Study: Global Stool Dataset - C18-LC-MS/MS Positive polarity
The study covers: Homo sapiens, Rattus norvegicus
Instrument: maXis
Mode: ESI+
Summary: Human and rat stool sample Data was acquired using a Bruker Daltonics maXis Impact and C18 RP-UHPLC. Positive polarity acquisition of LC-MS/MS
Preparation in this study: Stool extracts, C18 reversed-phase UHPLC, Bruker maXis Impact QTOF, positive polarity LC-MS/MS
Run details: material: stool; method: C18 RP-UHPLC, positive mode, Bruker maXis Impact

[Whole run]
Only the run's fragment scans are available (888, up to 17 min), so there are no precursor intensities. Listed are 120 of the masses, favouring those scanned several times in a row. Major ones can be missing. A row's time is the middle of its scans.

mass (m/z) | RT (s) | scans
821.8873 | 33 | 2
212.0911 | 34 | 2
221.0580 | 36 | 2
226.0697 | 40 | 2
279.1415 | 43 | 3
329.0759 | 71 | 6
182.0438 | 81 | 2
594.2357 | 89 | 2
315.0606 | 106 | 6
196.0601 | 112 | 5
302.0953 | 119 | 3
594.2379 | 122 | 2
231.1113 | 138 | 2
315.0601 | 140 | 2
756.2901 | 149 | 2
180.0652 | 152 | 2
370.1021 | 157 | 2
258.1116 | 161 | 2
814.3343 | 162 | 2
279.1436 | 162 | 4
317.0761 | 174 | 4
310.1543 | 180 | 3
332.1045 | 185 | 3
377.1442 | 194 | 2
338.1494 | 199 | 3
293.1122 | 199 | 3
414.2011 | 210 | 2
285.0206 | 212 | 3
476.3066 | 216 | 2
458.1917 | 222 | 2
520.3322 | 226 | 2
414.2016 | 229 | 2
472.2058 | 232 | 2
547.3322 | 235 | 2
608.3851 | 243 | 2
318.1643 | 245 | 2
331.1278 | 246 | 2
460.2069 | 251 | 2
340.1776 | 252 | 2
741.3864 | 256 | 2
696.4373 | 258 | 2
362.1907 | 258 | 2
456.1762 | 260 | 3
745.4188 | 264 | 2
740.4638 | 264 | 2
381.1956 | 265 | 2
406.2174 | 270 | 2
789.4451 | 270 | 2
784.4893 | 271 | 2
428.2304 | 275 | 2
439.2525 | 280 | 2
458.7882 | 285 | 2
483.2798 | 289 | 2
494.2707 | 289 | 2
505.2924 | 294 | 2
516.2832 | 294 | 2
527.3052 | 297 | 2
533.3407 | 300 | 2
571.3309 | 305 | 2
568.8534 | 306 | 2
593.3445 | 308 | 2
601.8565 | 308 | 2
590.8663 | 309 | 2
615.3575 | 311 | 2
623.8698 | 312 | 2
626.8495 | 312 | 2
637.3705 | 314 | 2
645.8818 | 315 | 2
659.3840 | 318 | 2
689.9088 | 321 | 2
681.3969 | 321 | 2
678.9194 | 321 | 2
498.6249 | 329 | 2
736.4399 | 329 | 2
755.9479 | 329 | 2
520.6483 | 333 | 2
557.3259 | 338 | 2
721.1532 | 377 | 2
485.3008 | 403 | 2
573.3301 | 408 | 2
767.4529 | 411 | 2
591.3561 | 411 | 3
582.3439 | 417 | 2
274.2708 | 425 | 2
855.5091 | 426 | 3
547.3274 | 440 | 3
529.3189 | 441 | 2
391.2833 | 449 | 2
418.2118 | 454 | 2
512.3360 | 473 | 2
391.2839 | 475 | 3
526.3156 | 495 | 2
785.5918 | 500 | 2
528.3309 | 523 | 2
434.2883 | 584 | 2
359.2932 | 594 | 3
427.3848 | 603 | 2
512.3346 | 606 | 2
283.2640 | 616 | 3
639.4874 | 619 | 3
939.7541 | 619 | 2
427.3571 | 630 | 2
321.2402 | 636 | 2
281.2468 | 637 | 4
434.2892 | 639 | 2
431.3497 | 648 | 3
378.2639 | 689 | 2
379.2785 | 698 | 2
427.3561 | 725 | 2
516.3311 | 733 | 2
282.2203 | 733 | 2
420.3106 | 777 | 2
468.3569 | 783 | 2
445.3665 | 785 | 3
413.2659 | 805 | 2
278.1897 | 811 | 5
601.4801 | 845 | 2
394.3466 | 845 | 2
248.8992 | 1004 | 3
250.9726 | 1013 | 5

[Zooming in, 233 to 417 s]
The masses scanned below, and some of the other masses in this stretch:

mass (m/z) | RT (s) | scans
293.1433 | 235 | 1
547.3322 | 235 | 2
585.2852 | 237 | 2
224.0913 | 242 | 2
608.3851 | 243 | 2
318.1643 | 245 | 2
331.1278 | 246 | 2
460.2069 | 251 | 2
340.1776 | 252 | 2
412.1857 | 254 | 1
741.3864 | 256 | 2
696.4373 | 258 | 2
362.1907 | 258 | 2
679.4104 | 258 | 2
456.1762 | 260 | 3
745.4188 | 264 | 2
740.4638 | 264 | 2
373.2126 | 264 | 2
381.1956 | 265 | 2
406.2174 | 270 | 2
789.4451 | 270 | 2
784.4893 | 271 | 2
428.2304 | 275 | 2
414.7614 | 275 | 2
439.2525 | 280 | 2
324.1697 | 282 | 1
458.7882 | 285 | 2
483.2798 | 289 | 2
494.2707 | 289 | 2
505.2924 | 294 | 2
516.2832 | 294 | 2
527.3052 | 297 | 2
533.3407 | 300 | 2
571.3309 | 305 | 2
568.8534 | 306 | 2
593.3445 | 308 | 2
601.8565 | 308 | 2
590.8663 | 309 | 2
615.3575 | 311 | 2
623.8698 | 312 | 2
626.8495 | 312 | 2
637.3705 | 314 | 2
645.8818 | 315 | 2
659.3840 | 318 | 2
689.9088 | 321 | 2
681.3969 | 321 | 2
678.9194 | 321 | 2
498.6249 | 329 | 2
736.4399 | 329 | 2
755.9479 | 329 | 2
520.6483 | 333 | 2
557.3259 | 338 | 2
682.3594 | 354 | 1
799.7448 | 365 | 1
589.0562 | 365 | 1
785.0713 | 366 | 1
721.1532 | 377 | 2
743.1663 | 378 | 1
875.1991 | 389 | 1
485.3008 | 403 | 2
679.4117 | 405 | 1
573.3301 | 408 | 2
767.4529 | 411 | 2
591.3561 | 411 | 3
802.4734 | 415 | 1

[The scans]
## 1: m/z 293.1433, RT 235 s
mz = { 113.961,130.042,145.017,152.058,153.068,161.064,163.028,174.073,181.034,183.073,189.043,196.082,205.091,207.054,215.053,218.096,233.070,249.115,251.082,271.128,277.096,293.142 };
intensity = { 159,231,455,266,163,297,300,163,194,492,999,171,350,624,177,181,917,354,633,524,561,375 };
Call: Reads as calcium adduct ion (CaC15H25O3+). (p = 0.55)

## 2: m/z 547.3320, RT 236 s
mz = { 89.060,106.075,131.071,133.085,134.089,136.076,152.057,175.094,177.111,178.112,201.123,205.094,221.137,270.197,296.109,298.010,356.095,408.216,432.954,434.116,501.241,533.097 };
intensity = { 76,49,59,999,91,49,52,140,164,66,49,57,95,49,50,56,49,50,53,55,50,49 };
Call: [M+H]+ of C24H50O13, probably dodecaethylene glycol, OCCOCCOCCOCCOCCOCCOCCOCCOCCOCCOCCOCCO. (p = 0.82). Class: Organooxygen compounds.
Peaks: 221.137 C10H21O5+ (piece *CCOCCOCCOCCOCCO) | 133.085 C6H13O3+ (piece *CCOCCOCCO) | 89.060 C4H9O2+ (piece *CCOCCO)
Structure candidates for C24H50O13 [M+H]+, most likely first: dodecaethylene glycol, OCCOCCOCCOCCOCCOCCOCCOCCOCCOCCOCCOCCO (82%) | COC(COCCOCCOCCOCCOCCOCCOCCOCCOCCOCCO)OC (4%) | OCCOCCOCCOCCOCCOCCCCOCCOCCOCCOCCOCCOO (4%) | something else (10%)

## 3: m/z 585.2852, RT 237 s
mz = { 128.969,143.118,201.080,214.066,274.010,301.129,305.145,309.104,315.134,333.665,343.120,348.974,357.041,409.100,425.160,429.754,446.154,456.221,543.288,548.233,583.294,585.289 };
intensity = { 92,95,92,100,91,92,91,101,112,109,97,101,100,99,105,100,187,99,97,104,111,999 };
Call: Comes out with scan 2, and the two masses fit one molecule, C24H50O13, as [M+H]+ there and [M+K]+ here. The ion is then C24H50KO13+.

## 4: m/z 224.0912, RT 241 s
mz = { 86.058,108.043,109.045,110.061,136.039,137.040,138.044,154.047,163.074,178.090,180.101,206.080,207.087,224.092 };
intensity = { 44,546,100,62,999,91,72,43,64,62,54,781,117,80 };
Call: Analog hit: N-Acetyl Mesalazine | CC(=O)Nc1ccc(O)c(C(=O)O)c1 | [M+H]+ | delta +28.0313 | +C2H4. Formula C11H13NO4, [M+H]+. The link is tentative.
Peaks: 224.092 C11H14NO4+ (precursor) | 206.080 C11H12NO3+ (H2O lost) | 180.101 C10H14NO2+ (CO2 lost) | 136.039 C7H6NO2+ (C4H8O2 lost) | 108.043 C6H6NO+

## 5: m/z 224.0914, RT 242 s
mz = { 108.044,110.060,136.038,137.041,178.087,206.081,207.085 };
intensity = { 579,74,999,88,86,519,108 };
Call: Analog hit: N-Acetyl Mesalazine | CC(=O)Nc1ccc(O)c(C(=O)O)c1 | [M+H]+ | delta +28.0313 | +C2H4. That gives C11H13NO4 ([M+H]+). The link is tentative.
Peaks: 206.081 C11H12NO3+ (H2O lost) | 178.087 C10H12NO2+ (CH2O2 lost) | 136.038 C7H6NO2+ (C4H8O2 lost) | 108.044 C6H6NO+

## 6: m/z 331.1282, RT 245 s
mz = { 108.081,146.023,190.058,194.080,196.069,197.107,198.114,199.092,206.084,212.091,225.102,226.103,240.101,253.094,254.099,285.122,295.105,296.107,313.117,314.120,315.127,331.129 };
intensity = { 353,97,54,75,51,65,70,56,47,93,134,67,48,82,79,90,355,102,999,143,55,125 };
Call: Ion C17H19N2O5+, likely [M+H]+ of C17H18N2O5; structure open. (p = 0.92).
Peaks: 331.129 C17H19N2O5+ (precursor) | 313.117 C17H17N2O4+ (H2O lost) | 295.105 C17H15N2O3+ (2 H2O lost) | 285.122 C16H17N2O3+ (CH2O2 lost) | 240.101 C15H14NO2+ (C2H5NO3 lost) | 225.102 C14H13N2O+ | 212.091 C10H14NO4+ | 197.107 C13H13N2+ | 194.080 C10H12NO3+ | 108.081 C7H10N+

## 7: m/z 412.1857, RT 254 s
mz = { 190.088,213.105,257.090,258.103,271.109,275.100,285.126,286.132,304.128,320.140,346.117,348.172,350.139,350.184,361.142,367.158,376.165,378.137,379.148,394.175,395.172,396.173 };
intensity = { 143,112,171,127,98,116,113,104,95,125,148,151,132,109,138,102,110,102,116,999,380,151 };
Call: Composition C22H26N3O5+; not identified further. (p = 0.94).
Peaks: 394.175 C22H24N3O4+ (H2O lost) | 376.165 C22H22N3O3+ (2 H2O lost) | 350.184 C21H24N3O2+ (CH2O3 lost) | 350.139 C21H20NO4+ (CH6N2O lost) | 346.117 C20H16N3O3+ | 320.140 C19H18N3O2+ (C3H8O3 lost) | 304.128 C15H18N3O4+ | 286.132 C19H16N3+ | 285.126 C21H17O+ | 275.100 C14H15N2O4+ | 271.109 C20H15O+ | 257.090 C14H13N2O3+

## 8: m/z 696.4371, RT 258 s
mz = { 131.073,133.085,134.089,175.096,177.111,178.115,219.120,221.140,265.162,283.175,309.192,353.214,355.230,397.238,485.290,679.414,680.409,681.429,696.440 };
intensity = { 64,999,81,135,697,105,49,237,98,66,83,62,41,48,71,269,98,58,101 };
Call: Composition C30H66NO16+; not identified further. (p = 0.93). Class: Organooxygen compounds.
Peaks: 696.440 C30H66NO16+ (precursor) | 679.414 C30H63O16+ (NH3 lost) | 355.230 C16H35O8+ | 353.214 C16H33O8+ | 283.175 C12H27O7+ | 265.162 C12H25O6+ | 219.120 C10H19O5+ | 175.096 C8H15O4+ | 133.085 C6H13O3+

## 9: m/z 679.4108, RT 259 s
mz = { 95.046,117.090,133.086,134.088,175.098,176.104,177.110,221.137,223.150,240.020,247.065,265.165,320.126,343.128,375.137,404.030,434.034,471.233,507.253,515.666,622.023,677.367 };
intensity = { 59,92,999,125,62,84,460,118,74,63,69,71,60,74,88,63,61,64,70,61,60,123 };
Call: [M+H]+ of C30H62O16, probably HO-PEG15-OH, OCCOCCOCCOCCOCCOCCOCCOCCOCCOCCOCCOCCOCCOCCOCCO. (p = 0.85). Class: Organooxygen compounds.
Peaks: 265.165 C12H25O6+ (piece *CCOCCOCCOCCOCCOCCO) | 247.065 C6H15O10+ | 221.137 C10H21O5+ (piece *CCOCCOCCOCCOCCO) | 133.086 C6H13O3+ (piece *CCOCCOCCO) | 117.090 C6H13O2+
Structure candidates for C30H62O16 [M+H]+, most likely first: HO-PEG15-OH, OCCOCCOCCOCCOCCOCCOCCOCCOCCOCCOCCOCCOCCOCCOCCO (85%) | something else (15%)

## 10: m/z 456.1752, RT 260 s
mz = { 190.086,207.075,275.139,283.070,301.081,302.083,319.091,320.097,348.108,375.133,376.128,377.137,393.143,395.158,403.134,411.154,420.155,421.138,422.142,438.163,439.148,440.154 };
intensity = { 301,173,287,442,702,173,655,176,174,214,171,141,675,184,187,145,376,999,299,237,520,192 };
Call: Composition C23H26N3O7+; not identified further. (p = 0.99).
Peaks: 439.148 C23H23N2O7+ (NH3 lost) | 438.163 C23H24N3O6+ (H2O lost) | 421.138 C23H21N2O6+ (H2O + NH3 lost) | 420.155 C23H22N3O5+ (2 H2O lost) | 411.154 C22H23N2O6+ (CH3NO lost) | 395.158 C22H23N2O5+ (CH3NO2 lost) | 393.143 C22H21N2O5+ (CH5NO2 lost) | 376.128 C21H18N3O4+ | 375.133 C22H19N2O4+ | 348.108 C17H18NO7+ | 319.091 C15H15N2O6+ | 301.081 C15H13N2O5+ | 283.070 C15H11N2O4+ | 275.139 C15H19N2O3+ | 207.075 C10H11N2O3+ | 190.086 C11H12NO2+
Structure candidates for C23H25N3O7 [M+H]+, most likely first: CN(C)c1ccc(O)c2c(O)c3c(cc12)CC1C(N(C)C)C(=O)C(C(N)=O)=C(O)C1(O)C3=O (11%) | NC(=O)C1=C(O)C2(O)C(=O)C3=C(O)c4c(O)ccc(N5CCCC5)c4CC3CC2C(N)C1=O (7%) | something else (82%)

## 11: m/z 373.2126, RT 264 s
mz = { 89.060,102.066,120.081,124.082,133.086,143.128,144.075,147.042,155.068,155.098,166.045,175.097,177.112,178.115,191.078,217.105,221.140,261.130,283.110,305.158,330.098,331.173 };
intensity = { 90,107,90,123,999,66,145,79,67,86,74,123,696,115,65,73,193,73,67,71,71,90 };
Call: Ion C21H29N2O4+, likely [M+H]+ of C21H28N2O4; structure open. A better scan would help confirm this. (p = 0.71).
Peaks: 175.097 C8H15O4+ | 147.042 C9H7O2+ | 120.081 C8H10N+

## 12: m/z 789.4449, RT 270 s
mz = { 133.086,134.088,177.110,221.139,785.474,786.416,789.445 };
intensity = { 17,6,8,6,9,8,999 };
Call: Best ion formula, uncertain: C34H70NaO18+. This ion alone may not settle the call.

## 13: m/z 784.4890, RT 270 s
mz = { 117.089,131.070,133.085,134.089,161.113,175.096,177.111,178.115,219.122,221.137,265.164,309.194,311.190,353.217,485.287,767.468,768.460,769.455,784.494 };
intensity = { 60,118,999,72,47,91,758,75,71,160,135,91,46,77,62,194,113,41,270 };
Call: Likely HO-PEG17-OH, OCCOCCOCCOCCOCCOCCOCCOCCOCCOCCOCCOCCOCCOCCOCCOCCOCCO or a close isomer (C34H70O18, [M+NH4]+). (p = 0.73).
Peaks: 784.494 C34H74NO18+ (precursor) | 768.460 C33H70NO18+ (CH4 lost) | 353.217 C16H33O8+ | 265.164 C12H25O6+ | 221.137 C10H21O5+ | 219.122 C10H19O5+ | 175.096 C8H15O4+ | 133.085 C6H13O3+ | 131.070 C6H11O3+
Structure candidates for C34H70O18 [M+NH4]+, most likely first: HO-PEG17-OH, OCCOCCOCCOCCOCCOCCOCCOCCOCCOCCOCCOCCOCCOCCOCCOCCOCCO (35%) | something else (65%)

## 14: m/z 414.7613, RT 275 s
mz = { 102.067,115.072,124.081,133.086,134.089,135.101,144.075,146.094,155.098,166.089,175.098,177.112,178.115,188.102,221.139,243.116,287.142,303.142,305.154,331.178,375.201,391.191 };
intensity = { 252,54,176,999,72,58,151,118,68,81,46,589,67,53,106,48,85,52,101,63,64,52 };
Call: Low-mass fragments fit 144.075 C5H10N3O2+, 135.101 C6H15O3+.

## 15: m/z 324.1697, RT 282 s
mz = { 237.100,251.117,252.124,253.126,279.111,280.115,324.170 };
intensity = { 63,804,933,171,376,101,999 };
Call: Tentatively COc1ccc(-c2nc3ccc(C)cn3c2CC(=O)N(C)C)cc1 or a related isomer (C19H21N3O2, [M+H]+). (p = 0.52). Class: Azoles.
Peaks: 324.170 C19H22N3O2+ (precursor) | 279.111 C17H15N2O2+ (C2H7N lost) | 251.117 C16H15N2O+ (C3H7NO lost) | 237.100 C15H13N2O+ (C4H9NO lost)
Structure candidates for C19H21N3O2 [M+H]+, most likely first: COc1ccc(-c2nc3ccc(C)cn3c2CC(=O)N(C)C)cc1 (11%) | Cc1ccc(-c2[nH]c3cc(=O)c(C)cn3c2CC(=O)N(C)C)cc1 (6%) | Cc1ccc(-c2nc3c(O)cc(C)cn3c2CC(=O)N(C)C)cc1 (5%) | something else (78%)

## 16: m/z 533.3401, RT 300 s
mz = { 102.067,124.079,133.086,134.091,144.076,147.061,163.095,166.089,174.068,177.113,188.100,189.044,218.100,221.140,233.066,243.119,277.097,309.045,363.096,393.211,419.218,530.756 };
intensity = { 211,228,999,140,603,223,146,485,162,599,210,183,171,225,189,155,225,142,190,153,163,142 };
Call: Unassigned.

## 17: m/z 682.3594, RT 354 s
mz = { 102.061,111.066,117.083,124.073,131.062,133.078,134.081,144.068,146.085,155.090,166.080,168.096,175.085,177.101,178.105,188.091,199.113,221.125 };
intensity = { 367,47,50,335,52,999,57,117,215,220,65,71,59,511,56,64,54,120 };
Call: Best ion formula, uncertain: C38H52NO10+. This ion alone may not settle the call. Much of the strong signal is not assigned to this ion.

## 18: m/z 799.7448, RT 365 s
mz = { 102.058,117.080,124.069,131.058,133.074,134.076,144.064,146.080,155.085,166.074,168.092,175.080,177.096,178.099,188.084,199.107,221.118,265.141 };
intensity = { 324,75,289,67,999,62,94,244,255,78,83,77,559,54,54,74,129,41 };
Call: Low-mass fragments fit 155.085 C12H11+, 146.080 C6H12NO3+.

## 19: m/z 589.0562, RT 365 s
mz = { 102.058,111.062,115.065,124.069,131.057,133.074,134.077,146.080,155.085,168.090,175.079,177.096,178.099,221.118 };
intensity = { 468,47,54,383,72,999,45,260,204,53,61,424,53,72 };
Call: Low-mass fragments fit 155.085 C12H11+, 146.080 C6H12NO3+.

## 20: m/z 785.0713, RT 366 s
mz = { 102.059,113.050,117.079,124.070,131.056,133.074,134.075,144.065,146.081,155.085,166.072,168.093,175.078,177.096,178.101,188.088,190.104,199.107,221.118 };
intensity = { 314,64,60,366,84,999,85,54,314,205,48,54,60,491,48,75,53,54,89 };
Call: Low-mass fragments fit 155.085 C12H11+, 146.081 C6H12NO3+, 144.065 C6H10NO3+.

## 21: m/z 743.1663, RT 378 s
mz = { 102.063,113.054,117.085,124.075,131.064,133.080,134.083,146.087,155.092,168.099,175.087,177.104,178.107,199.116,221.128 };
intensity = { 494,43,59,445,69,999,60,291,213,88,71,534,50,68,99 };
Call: Best ion formula, uncertain: C34H31N8O8S2+. (p = 0.44).
Peaks: 199.116 C11H19OS+ | 155.092 C6H11N4O+ | 131.064 C5H11N2S+ | 124.075 C7H10NO+

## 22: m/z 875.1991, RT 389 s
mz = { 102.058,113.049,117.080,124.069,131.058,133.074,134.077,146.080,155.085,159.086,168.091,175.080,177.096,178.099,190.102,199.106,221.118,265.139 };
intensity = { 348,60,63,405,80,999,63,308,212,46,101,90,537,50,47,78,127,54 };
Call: Low-mass fragments fit 155.085 C12H11+, 146.080 C6H12NO3+.

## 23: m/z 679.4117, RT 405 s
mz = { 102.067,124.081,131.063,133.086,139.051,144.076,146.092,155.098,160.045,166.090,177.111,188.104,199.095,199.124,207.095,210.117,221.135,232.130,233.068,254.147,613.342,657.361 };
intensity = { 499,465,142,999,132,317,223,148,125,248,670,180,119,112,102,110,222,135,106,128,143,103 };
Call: Tentatively HO-PEG15-OH, OCCOCCOCCOCCOCCOCCOCCOCCOCCOCCOCCOCCOCCOCCOCCO (C30H62O16, [M+H]+). (p = 0.57). Class: Organooxygen compounds. A better scan would help confirm this.
Peaks: 613.342 C28H53O14+ | 199.095 C10H15O4+ | 133.086 C6H13O3+
Structure candidates for C30H62O16 [M+H]+, most likely first: HO-PEG15-OH, OCCOCCOCCOCCOCCOCCOCCOCCOCCOCCOCCOCCOCCOCCOCCO (57%) | something else (43%)

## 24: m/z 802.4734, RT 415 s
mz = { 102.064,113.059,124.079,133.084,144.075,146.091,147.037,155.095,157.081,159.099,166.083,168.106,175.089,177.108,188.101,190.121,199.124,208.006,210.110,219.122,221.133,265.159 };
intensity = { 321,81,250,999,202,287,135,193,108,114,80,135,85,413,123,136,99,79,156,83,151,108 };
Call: Low-mass fragments fit 146.091 C5H12N3O2+, 102.064 C3H8N3O+.

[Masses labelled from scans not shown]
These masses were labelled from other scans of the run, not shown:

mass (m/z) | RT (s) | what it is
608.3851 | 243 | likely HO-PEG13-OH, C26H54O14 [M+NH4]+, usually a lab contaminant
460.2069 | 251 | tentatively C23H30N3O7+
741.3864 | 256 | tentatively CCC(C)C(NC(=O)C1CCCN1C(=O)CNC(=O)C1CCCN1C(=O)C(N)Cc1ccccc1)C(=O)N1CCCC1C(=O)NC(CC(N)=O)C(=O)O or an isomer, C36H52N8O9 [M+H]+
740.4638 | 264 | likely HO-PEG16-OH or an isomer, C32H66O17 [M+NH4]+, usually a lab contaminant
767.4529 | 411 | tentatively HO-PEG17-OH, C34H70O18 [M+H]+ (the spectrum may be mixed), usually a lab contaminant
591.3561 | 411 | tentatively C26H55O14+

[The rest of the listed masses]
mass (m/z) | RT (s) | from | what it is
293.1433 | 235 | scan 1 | probably a calcium adduct ion, in a PEG-type series, so probably a contaminant
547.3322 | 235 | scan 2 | likely dodecaethylene glycol, C24H50O13 [M+H]+, usually a lab contaminant
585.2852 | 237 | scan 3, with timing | probably [M+K]+ of the molecule that gives 547.3322 (likely dodecaethylene glycol), usually a lab contaminant
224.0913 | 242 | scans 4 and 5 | probably C11H13NO4 [M+H]+
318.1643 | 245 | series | probably a PEG-type polymer or detergent, in a series 44.026 Da apart in neutral mass
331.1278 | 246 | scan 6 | probably C17H18N2O5 [M+H]+
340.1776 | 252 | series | probably a PEG-type polymer or detergent, in a series 44.026 Da apart in neutral mass
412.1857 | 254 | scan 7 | C22H26N3O5+
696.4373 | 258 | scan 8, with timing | probably [M+NH4]+ of the molecule that gives 679.4104 (likely HO-PEG15-OH), usually a lab contaminant
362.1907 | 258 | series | probably a PEG-type polymer or detergent, in a series 44.026 Da apart in neutral mass
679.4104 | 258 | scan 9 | likely HO-PEG15-OH, C30H62O16 [M+H]+, usually a lab contaminant
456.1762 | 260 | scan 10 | C23H26N3O7+
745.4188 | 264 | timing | probably [M+Na]+ of the molecule that gives 740.4638 (likely HO-PEG16-OH or an isomer), usually a lab contaminant
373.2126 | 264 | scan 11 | probably C21H28N2O4 [M+H]+
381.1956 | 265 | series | probably a PEG-type polymer or detergent, in a series 44.026 Da apart in neutral mass
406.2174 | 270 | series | probably a PEG-type polymer or detergent, in a series 44.026 Da apart in neutral mass
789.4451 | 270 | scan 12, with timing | probably [M+Na]+ of the molecule that gives 784.4893 (likely HO-PEG17-OH or an isomer), usually a lab contaminant
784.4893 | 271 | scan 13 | likely HO-PEG17-OH or an isomer, C34H70O18 [M+NH4]+, usually a lab contaminant
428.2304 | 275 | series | probably a PEG-type polymer or detergent, in a series 44.026 Da apart in neutral mass
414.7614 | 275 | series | probably a PEG-type polymer or detergent, in a series 44.026 Da apart in neutral mass
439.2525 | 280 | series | probably a PEG-type polymer or detergent, in a series 44.026 Da apart in neutral mass
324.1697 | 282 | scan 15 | tentatively COc1ccc(-c2nc3ccc(C)cn3c2CC(=O)N(C)C)cc1 or an isomer, C19H21N3O2 [M+H]+
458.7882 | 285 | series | probably a PEG-type polymer or detergent, in a series 44.026 Da apart in neutral mass
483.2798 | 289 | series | probably a PEG-type polymer or detergent, in a series 44.026 Da apart in neutral mass
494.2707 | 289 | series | probably a PEG-type polymer or detergent, in a series 44.026 Da apart in neutral mass
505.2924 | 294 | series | probably a PEG-type polymer or detergent, in a series 44.026 Da apart in neutral mass
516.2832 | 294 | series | probably a PEG-type polymer or detergent, in a series 44.026 Da apart in neutral mass
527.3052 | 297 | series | probably a PEG-type polymer or detergent, in a series 44.026 Da apart in neutral mass
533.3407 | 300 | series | probably a PEG-type polymer or detergent, in a series 44.026 Da apart in neutral mass
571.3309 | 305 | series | probably a PEG-type polymer or detergent, in a series 44.026 Da apart in neutral mass
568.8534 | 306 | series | probably a PEG-type polymer or detergent, in a series 44.026 Da apart in neutral mass
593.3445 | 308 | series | probably a PEG-type polymer or detergent, in a series 44.026 Da apart in neutral mass
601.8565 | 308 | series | probably a PEG-type polymer or detergent, in a series 44.026 Da apart in neutral mass
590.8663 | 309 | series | probably a PEG-type polymer or detergent, in a series 44.026 Da apart in neutral mass
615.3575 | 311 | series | probably a PEG-type polymer or detergent, in a series 44.026 Da apart in neutral mass
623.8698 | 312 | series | probably a PEG-type polymer or detergent, in a series 44.026 Da apart in neutral mass
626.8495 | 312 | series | probably a PEG-type polymer or detergent, in a series 44.026 Da apart in neutral mass
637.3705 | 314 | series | probably a PEG-type polymer or detergent, in a series 44.026 Da apart in neutral mass
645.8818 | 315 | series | probably a PEG-type polymer or detergent, in a series 44.026 Da apart in neutral mass
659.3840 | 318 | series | probably a PEG-type polymer or detergent, in a series 44.026 Da apart in neutral mass
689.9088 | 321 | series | probably a PEG-type polymer or detergent, in a series 44.026 Da apart in neutral mass
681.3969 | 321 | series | probably a PEG-type polymer or detergent, in a series 44.026 Da apart in neutral mass
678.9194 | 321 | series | probably a PEG-type polymer or detergent, in a series 44.026 Da apart in neutral mass
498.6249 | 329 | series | probably a PEG-type polymer or detergent, in a series 44.026 Da apart in neutral mass
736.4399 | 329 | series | probably a PEG-type polymer or detergent, in a series 44.026 Da apart in neutral mass
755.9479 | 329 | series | probably a PEG-type polymer or detergent, in a series 44.026 Da apart in neutral mass
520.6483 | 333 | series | probably a PEG-type polymer or detergent, in a series 44.026 Da apart in neutral mass
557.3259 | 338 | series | probably a PEG-type polymer or detergent, in a series 44.026 Da apart in neutral mass
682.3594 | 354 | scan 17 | tentatively C38H52NO10+ (the spectrum may be mixed)
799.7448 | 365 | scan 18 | not assigned
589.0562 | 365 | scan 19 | not assigned
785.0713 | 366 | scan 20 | not assigned
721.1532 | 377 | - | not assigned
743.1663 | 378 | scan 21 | tentatively C34H31N8O8S2+
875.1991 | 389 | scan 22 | not assigned
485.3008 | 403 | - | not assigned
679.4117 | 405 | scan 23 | tentatively HO-PEG15-OH, C30H62O16 [M+H]+, usually a lab contaminant
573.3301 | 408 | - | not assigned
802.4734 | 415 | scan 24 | not assigned

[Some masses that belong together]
- At 235 s, 2 masses probably come from one molecule, likely dodecaethylene glycol (C24H50O13), usually a lab contaminant: 547.3322 [M+H]+ and 585.2852 [M+K]+.
- At 258 s, 2 masses probably come from one molecule, likely HO-PEG15-OH (C30H62O16), usually a lab contaminant: 679.4104 [M+H]+ and 696.4373 [M+NH4]+.
- At 264 s, 2 masses probably come from one molecule, likely HO-PEG16-OH or an isomer (C32H66O17), usually a lab contaminant: 740.4638 [M+NH4]+ and 745.4188 [M+Na]+.
- At 271 s, 2 masses probably come from one molecule, likely HO-PEG17-OH or an isomer (C34H70O18), usually a lab contaminant: 784.4893 [M+NH4]+ and 789.4451 [M+Na]+.